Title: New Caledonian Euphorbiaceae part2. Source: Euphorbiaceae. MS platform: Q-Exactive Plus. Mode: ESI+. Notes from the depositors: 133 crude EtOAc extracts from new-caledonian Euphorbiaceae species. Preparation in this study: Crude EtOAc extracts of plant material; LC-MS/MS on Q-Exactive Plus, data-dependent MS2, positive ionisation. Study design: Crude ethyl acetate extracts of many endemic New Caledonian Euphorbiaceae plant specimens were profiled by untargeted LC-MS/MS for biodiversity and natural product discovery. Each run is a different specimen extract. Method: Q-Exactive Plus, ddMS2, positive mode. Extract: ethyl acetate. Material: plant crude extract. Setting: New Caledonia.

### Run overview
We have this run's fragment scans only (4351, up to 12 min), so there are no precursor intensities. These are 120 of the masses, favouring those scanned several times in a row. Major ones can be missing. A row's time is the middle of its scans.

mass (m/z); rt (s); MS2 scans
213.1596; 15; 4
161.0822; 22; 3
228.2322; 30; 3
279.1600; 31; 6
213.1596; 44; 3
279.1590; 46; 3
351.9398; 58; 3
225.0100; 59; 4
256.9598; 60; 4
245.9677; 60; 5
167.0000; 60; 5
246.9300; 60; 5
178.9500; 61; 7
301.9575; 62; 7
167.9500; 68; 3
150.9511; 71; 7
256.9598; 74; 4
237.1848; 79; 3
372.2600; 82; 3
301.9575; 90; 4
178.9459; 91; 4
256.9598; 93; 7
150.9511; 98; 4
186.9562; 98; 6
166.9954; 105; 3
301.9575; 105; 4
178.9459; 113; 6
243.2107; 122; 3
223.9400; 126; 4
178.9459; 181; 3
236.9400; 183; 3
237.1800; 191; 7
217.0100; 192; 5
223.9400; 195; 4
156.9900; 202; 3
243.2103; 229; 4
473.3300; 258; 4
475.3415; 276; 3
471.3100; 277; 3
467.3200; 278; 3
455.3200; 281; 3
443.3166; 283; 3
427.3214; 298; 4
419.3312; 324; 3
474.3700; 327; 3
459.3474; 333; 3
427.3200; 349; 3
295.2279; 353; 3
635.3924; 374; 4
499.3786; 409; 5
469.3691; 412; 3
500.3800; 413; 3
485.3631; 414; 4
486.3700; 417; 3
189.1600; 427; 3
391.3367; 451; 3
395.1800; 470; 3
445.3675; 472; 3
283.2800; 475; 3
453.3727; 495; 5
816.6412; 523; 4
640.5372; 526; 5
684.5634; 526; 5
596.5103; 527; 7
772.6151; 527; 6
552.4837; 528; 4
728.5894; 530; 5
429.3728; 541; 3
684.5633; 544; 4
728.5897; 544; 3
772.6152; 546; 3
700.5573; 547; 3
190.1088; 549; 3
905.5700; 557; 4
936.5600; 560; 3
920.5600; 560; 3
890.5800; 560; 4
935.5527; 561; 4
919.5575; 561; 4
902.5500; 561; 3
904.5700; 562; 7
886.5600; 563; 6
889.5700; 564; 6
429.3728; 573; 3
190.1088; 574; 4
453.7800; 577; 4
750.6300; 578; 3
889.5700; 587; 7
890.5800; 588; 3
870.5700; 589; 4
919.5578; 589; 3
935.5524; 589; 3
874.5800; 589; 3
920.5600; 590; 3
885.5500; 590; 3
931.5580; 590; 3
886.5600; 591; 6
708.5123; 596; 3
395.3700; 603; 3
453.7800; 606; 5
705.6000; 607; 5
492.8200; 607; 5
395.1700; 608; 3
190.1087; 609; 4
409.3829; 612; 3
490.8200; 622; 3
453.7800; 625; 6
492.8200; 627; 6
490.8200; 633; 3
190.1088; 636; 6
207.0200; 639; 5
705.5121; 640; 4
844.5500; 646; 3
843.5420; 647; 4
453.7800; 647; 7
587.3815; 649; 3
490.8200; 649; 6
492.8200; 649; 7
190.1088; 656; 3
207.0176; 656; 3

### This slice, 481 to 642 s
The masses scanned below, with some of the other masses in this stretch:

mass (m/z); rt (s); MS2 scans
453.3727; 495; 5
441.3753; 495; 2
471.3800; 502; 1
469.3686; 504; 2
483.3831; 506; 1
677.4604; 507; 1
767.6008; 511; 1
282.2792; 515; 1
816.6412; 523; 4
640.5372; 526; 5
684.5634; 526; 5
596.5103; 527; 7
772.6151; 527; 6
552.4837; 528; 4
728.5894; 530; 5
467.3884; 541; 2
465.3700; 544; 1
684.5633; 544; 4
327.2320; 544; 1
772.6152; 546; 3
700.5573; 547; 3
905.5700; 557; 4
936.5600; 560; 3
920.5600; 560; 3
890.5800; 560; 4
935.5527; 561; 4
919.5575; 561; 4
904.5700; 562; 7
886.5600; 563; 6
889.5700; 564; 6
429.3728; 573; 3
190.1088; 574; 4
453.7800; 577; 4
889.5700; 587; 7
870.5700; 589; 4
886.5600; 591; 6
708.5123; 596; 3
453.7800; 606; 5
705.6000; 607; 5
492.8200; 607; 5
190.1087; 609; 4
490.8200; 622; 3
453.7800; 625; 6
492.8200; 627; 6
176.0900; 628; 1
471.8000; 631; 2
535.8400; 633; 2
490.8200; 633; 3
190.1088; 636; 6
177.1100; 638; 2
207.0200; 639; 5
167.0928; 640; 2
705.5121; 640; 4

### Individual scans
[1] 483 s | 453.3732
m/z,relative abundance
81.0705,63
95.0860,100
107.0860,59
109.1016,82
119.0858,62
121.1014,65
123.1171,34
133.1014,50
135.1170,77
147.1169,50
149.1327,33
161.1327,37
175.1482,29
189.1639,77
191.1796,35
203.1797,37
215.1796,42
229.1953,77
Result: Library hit: Katonic acid methyl ester; C31H50O3; [M+H-H2O]+; COC(=O)C1(C)CCC2(C)CCC3(C)C(=CCC4C5(C)CCC(O)C(C)(C)C5CCC43C)C2C1. Belongs to Lipids and lipid-like molecules > Prenol lipids.
Annotated peaks:
- 215.1796 C16H23+
- 203.1797 C15H23+
- 191.1796 C14H23+
- 189.1639 C14H21+
- 119.0858 C9H11+
- 109.1016 C8H13+
- 107.0860 C8H11+
- 95.0860 C7H11+
- 81.0705 C6H9+

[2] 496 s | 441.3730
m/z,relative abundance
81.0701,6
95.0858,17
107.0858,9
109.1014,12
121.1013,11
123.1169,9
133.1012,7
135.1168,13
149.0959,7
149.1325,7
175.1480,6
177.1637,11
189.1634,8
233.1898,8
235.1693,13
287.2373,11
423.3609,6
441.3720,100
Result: [M+H]+ of 11-oxo-alpha-amyrin (C30H48O2); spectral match. CC1CCC2(C)CCC3(C)C(=CC(=O)C4C5(C)CCC(O)C(C)(C)C5CCC43C)C2C1C. Belongs to Prenol lipids.
Annotated peaks:
- 441.3720 C30H49O2+ precursor
- 287.2373 C20H31O+
- 235.1693 C15H23O2+
- 233.1898 C16H25O+
- 189.1634 C14H21+
- 177.1637 C13H21+
- 149.0959 C10H13O+
- 109.1014 C8H13+
- 107.0858 C8H11+
- 95.0858 C7H11+
- 81.0701 C6H9+

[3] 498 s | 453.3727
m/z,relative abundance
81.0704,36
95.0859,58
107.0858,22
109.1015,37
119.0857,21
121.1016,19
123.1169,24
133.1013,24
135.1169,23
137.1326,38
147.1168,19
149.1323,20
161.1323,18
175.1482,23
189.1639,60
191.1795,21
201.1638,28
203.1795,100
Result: Putatively Katonic acid methyl ester (C31H50O3, [M+H-H2O]+): COC(=O)C1(C)CCC2(C)CCC3(C)C(=CCC4C5(C)CCC(O)C(C)(C)C5CCC43C)C2C1 Isomers are not excluded. Class: Lipids and lipid-like molecules / Prenol lipids.
Annotated peaks:
- 203.1795 C15H23+
- 191.1795 C14H23+
- 189.1639 C14H21+
- 137.1326 C10H17+
- 119.0857 C9H11+
- 109.1015 C8H13+
- 107.0858 C8H11+
- 95.0859 C7H11+
- 81.0704 C6H9+

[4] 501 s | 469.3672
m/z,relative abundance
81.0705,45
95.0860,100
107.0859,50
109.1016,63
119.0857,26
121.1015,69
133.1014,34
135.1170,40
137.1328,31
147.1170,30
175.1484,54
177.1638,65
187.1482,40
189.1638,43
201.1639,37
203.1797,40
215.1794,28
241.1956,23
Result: methyl betulonate, C31H48O3, [M+H]+, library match (level 2). SMILES C=C(C)C1CCC2(C(=O)OC)CCC3(C)C(CCC4C5(C)CCC(=O)C(C)(C)C5CCC43C)C12. Compound class: Lipids and lipid-like molecules / Prenol lipids.
Annotated peaks:
- 241.1956 C18H25+
- 215.1794 C16H23+
- 203.1797 C15H23+
- 189.1638 C14H21+
- 177.1638 C13H21+
- 137.1328 C10H17+
- 119.0857 C9H11+
- 109.1016 C8H13+
- 107.0859 C8H11+
- 95.0860 C7H11+
- 81.0705 C6H9+

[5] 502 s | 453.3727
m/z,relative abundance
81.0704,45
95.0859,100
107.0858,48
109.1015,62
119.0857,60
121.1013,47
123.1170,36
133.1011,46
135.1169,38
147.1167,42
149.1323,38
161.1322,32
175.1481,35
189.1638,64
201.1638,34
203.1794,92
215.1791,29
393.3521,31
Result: [M+H-H2O]+ of Katonic acid methyl ester (C31H50O3); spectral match. COC(=O)C1(C)CCC2(C)CCC3(C)C(=CCC4C5(C)CCC(O)C(C)(C)C5CCC43C)C2C1. Class: Lipids and lipid-like molecules / Prenol lipids.
Annotated peaks:
- 393.3521 C29H45+
- 215.1791 C16H23+
- 203.1794 C15H23+
- 189.1638 C14H21+
- 119.0857 C9H11+
- 109.1015 C8H13+
- 107.0858 C8H11+
- 95.0859 C7H11+
- 81.0704 C6H9+

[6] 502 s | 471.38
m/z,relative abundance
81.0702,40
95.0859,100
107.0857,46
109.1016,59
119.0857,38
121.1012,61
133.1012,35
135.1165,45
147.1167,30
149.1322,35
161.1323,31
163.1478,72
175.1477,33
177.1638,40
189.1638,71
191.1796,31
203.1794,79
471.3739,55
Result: By mass alone: 119.0857 C9H11+, 109.1016 C8H13+, 107.0857 C8H11+, 95.0859 C7H11+, 81.0702 C6H9+. Formula: undetermined. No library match.

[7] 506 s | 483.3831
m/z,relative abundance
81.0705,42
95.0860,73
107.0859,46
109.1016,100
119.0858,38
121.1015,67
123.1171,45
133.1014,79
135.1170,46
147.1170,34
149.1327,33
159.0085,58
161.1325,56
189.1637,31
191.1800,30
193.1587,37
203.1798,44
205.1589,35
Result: Level 3: C32H50O3 | [M+H]+ | C=C(C)C1CCC2(COC(C)=O)CCC3(C)C(CCC4C5(C)CCC(=O)C(C)(C)C5CCC43C)C12 or isomer. (Prenol lipids).
Annotated peaks:
- 203.1798 C15H23+
- 189.1637 C14H21+
- 119.0858 C9H11+
- 109.1016 C8H13+
- 107.0859 C8H11+
- 95.0860 C7H11+
- 81.0705 C6H9+

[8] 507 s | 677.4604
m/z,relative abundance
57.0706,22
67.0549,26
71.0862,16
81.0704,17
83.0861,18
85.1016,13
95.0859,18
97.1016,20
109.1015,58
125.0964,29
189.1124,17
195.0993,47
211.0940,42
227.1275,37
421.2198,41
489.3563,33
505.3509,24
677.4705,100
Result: By mass alone: 125.0964 C8H13O+, 109.1015 C8H13+, 97.1016 C7H13+, 95.0859 C7H11+, 85.1016 C6H13+, 83.0861 C6H11+, 81.0704 C6H9+, 71.0862 C5H11+, 67.0549 C5H7+, 57.0706 C4H9+. Formula: undetermined. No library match.

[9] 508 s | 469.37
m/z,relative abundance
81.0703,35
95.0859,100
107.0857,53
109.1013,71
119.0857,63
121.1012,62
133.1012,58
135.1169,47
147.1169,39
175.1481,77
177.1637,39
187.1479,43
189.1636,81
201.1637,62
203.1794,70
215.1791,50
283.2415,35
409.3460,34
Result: Formula C31H48O3, ion [M+H]+. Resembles methyl betulonate (C=C(C)C1CCC2(C(=O)OC)CCC3(C)C(CCC4C5(C)CCC(=O)C(C)(C)C5CCC43C)C12) but not peak for peak; possibly an isomer. Compound class: Prenol lipids.
Annotated peaks:
- 409.3460 C29H45O+
- 215.1791 C16H23+
- 203.1794 C15H23+
- 189.1636 C14H21+
- 177.1637 C13H21+
- 119.0857 C9H11+
- 109.1013 C8H13+
- 107.0857 C8H11+
- 95.0859 C7H11+
- 81.0703 C6H9+

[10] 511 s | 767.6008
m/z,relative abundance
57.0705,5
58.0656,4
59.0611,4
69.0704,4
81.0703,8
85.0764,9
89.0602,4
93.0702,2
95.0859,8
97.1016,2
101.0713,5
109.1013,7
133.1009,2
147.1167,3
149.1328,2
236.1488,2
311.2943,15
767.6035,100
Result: By mass alone: 109.1013 C8H13+, 101.0713 C4H9N2O+, 97.1016 C7H13+, 95.0859 C7H11+, 93.0702 C7H9+, 89.0602 C4H9O2+, 85.0764 C4H9N2+, 81.0703 C6H9+, 69.0704 C5H9+, 59.0611 C2H7N2+, 58.0656 C3H8N+, 57.0705 C4H9+. Formula: undetermined. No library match.

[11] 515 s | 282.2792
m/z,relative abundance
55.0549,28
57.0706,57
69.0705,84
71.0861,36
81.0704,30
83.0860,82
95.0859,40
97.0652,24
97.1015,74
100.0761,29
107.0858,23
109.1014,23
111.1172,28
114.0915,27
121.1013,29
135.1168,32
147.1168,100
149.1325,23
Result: Formula C18H35NO ([M+H]+), rings plus double bonds: 2. No structure assigned.
Annotated peaks:
- 114.0915 C6H12NO+
- 111.1172 C8H15+
- 109.1014 C8H13+
- 107.0858 C8H11+
- 100.0761 C5H10NO+
- 97.1015 C7H13+
- 97.0652 C6H9O+
- 95.0859 C7H11+
- 83.0860 C6H11+
- 81.0704 C6H9+
- 71.0861 C5H11+
- 69.0705 C5H9+
- 57.0706 C4H9+
- 55.0549 C4H7+

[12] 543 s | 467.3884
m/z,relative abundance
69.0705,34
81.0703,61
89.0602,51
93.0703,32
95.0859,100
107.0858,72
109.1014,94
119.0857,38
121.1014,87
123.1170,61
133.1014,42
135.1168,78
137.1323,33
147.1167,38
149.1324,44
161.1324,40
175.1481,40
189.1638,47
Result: [M+H-H2O]+ of 4,5,9,9,13,20,20-heptamethyl-24-oxahexacyclo[17.3.2.0<1,18>.0<4,17>.0<5,14>.0< 8,13>]tetracos-10-yl acetate (C32H52O3); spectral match. CC(=O)OC1CCC2(C)C(CCC3(C)C2CCC2C4C5OCC4(CCC5(C)C)CCC23C)C1(C)C Stereochemistry is not determined. Belongs to Lipids and lipid-like molecules / Prenol lipids.
Annotated peaks:
- 189.1638 C14H21+
- 137.1323 C10H17+
- 119.0857 C9H11+
- 109.1014 C8H13+
- 107.0858 C8H11+
- 95.0859 C7H11+
- 93.0703 C7H9+
- 81.0703 C6H9+
- 69.0705 C5H9+

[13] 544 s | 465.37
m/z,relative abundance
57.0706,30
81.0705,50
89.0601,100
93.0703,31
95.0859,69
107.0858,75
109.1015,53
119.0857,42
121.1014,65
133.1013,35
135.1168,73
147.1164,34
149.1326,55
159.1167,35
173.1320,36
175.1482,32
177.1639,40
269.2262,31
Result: By mass alone: 119.0857 C9H11+, 109.1015 C8H13+, 107.0858 C8H11+, 95.0859 C7H11+, 93.0703 C7H9+, 89.0601 C4H9O2+, 81.0705 C6H9+. Formula: undetermined. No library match.

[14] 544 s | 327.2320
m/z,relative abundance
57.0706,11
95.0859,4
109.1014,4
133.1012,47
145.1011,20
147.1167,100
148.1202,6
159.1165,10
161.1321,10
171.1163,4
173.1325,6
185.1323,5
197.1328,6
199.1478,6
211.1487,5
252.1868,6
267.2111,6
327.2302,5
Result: By mass alone: 57.0706 C4H9+. Formula: undetermined. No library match.

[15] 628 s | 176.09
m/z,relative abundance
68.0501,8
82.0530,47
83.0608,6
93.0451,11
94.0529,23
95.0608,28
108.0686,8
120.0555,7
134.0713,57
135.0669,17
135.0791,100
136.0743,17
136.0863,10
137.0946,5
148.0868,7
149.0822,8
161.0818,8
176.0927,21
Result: By mass alone: 95.0608 C5H7N2+, 93.0451 C5H5N2+, 83.0608 C4H7N2+. Formula: undetermined. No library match.

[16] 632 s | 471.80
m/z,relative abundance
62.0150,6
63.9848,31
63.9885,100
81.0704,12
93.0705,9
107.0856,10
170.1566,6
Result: Reads as inorganic or metal-containing ion. This scan alone may not settle the call.

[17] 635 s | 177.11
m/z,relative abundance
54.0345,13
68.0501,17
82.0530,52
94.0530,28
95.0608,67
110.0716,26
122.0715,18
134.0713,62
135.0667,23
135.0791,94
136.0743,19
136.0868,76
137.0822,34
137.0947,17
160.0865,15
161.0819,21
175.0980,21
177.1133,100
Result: By mass alone: 110.0716 C5H8N3+, 95.0608 C5H7N2+, 68.0501 C4H6N+, 54.0345 C3H4N+. Formula: undetermined. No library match.

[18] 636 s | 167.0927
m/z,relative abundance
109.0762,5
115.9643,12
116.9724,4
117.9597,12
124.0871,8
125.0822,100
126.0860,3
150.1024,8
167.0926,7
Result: By mass alone: 125.0822 C5H9N4+, 124.0871 C6H10N3+. Formula: undetermined. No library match.

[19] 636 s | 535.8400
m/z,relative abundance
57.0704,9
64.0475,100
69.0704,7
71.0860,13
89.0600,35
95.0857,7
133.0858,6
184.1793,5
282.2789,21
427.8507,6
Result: Reads as inorganic or metal-containing ion. This scan alone may not settle the call.

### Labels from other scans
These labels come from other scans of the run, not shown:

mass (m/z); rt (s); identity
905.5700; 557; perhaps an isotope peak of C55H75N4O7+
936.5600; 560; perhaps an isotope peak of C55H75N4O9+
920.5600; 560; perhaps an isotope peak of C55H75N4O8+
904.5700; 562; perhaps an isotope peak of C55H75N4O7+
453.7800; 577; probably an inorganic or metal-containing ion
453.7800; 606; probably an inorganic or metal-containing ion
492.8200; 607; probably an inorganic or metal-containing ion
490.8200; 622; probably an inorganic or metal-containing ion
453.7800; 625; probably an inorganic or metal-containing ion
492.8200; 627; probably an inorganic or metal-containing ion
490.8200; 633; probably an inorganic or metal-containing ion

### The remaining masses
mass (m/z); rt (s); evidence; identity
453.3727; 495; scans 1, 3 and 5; putatively Katonic acid methyl ester, C31H50O3 [M+H-H2O]+
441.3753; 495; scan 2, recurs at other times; putatively 11-oxo-alpha-amyrin, C30H48O2 [M+H]+ (perhaps background, or a peak's tail)
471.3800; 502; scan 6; unknown
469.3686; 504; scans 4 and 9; putatively methyl betulonate, C31H48O3 [M+H]+
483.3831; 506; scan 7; tentatively C=C(C)C1CCC2(COC(C)=O)CCC3(C)C(CCC4C5(C)CCC(=O)C(C)(C)C5CCC43C)C12 or an isomer, C32H50O3 [M+H]+
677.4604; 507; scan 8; unknown
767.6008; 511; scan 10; unknown
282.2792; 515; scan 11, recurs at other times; probably C18H35NO [M+H]+ (perhaps background, or a peak's tail)
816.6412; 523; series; probably a PEG-type polymer or detergent, in a series with steps of C2H4O
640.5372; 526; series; probably a PEG-type polymer or detergent, in a series with steps of C2H4O
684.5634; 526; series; probably a PEG-type polymer or detergent, in a series with steps of C2H4O
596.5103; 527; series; probably a PEG-type polymer or detergent, in a series with steps of C2H4O
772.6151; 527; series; probably a PEG-type polymer or detergent, in a series with steps of C2H4O
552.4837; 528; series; probably a PEG-type polymer or detergent, in a series with steps of C2H4O
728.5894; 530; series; probably a PEG-type polymer or detergent, in a series with steps of C2H4O
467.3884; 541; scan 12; putatively 4,5,9,9,13,20,20-heptamethyl-24-oxahexacyclo[17.3.2.0<1,18>.0<4,17>.0<5,14>.0< 8,13>]tetracos-10-yl acetate, C32H52O3 [M+H-H2O]+
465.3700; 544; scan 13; unknown
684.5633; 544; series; probably a PEG-type polymer or detergent, in a series with steps of C2H4O
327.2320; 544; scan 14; unknown
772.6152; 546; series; probably a PEG-type polymer or detergent, in a series with steps of C2H4O
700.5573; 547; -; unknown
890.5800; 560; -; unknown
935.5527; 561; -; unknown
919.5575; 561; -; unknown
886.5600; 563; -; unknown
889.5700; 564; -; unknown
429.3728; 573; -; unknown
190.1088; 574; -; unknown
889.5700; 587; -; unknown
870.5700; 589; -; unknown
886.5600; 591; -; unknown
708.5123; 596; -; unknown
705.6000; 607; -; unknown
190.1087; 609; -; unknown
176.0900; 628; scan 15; unknown
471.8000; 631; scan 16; probably an inorganic or metal-containing ion
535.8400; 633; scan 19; probably an inorganic or metal-containing ion
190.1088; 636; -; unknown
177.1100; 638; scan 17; unknown
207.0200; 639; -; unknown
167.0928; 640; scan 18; unknown
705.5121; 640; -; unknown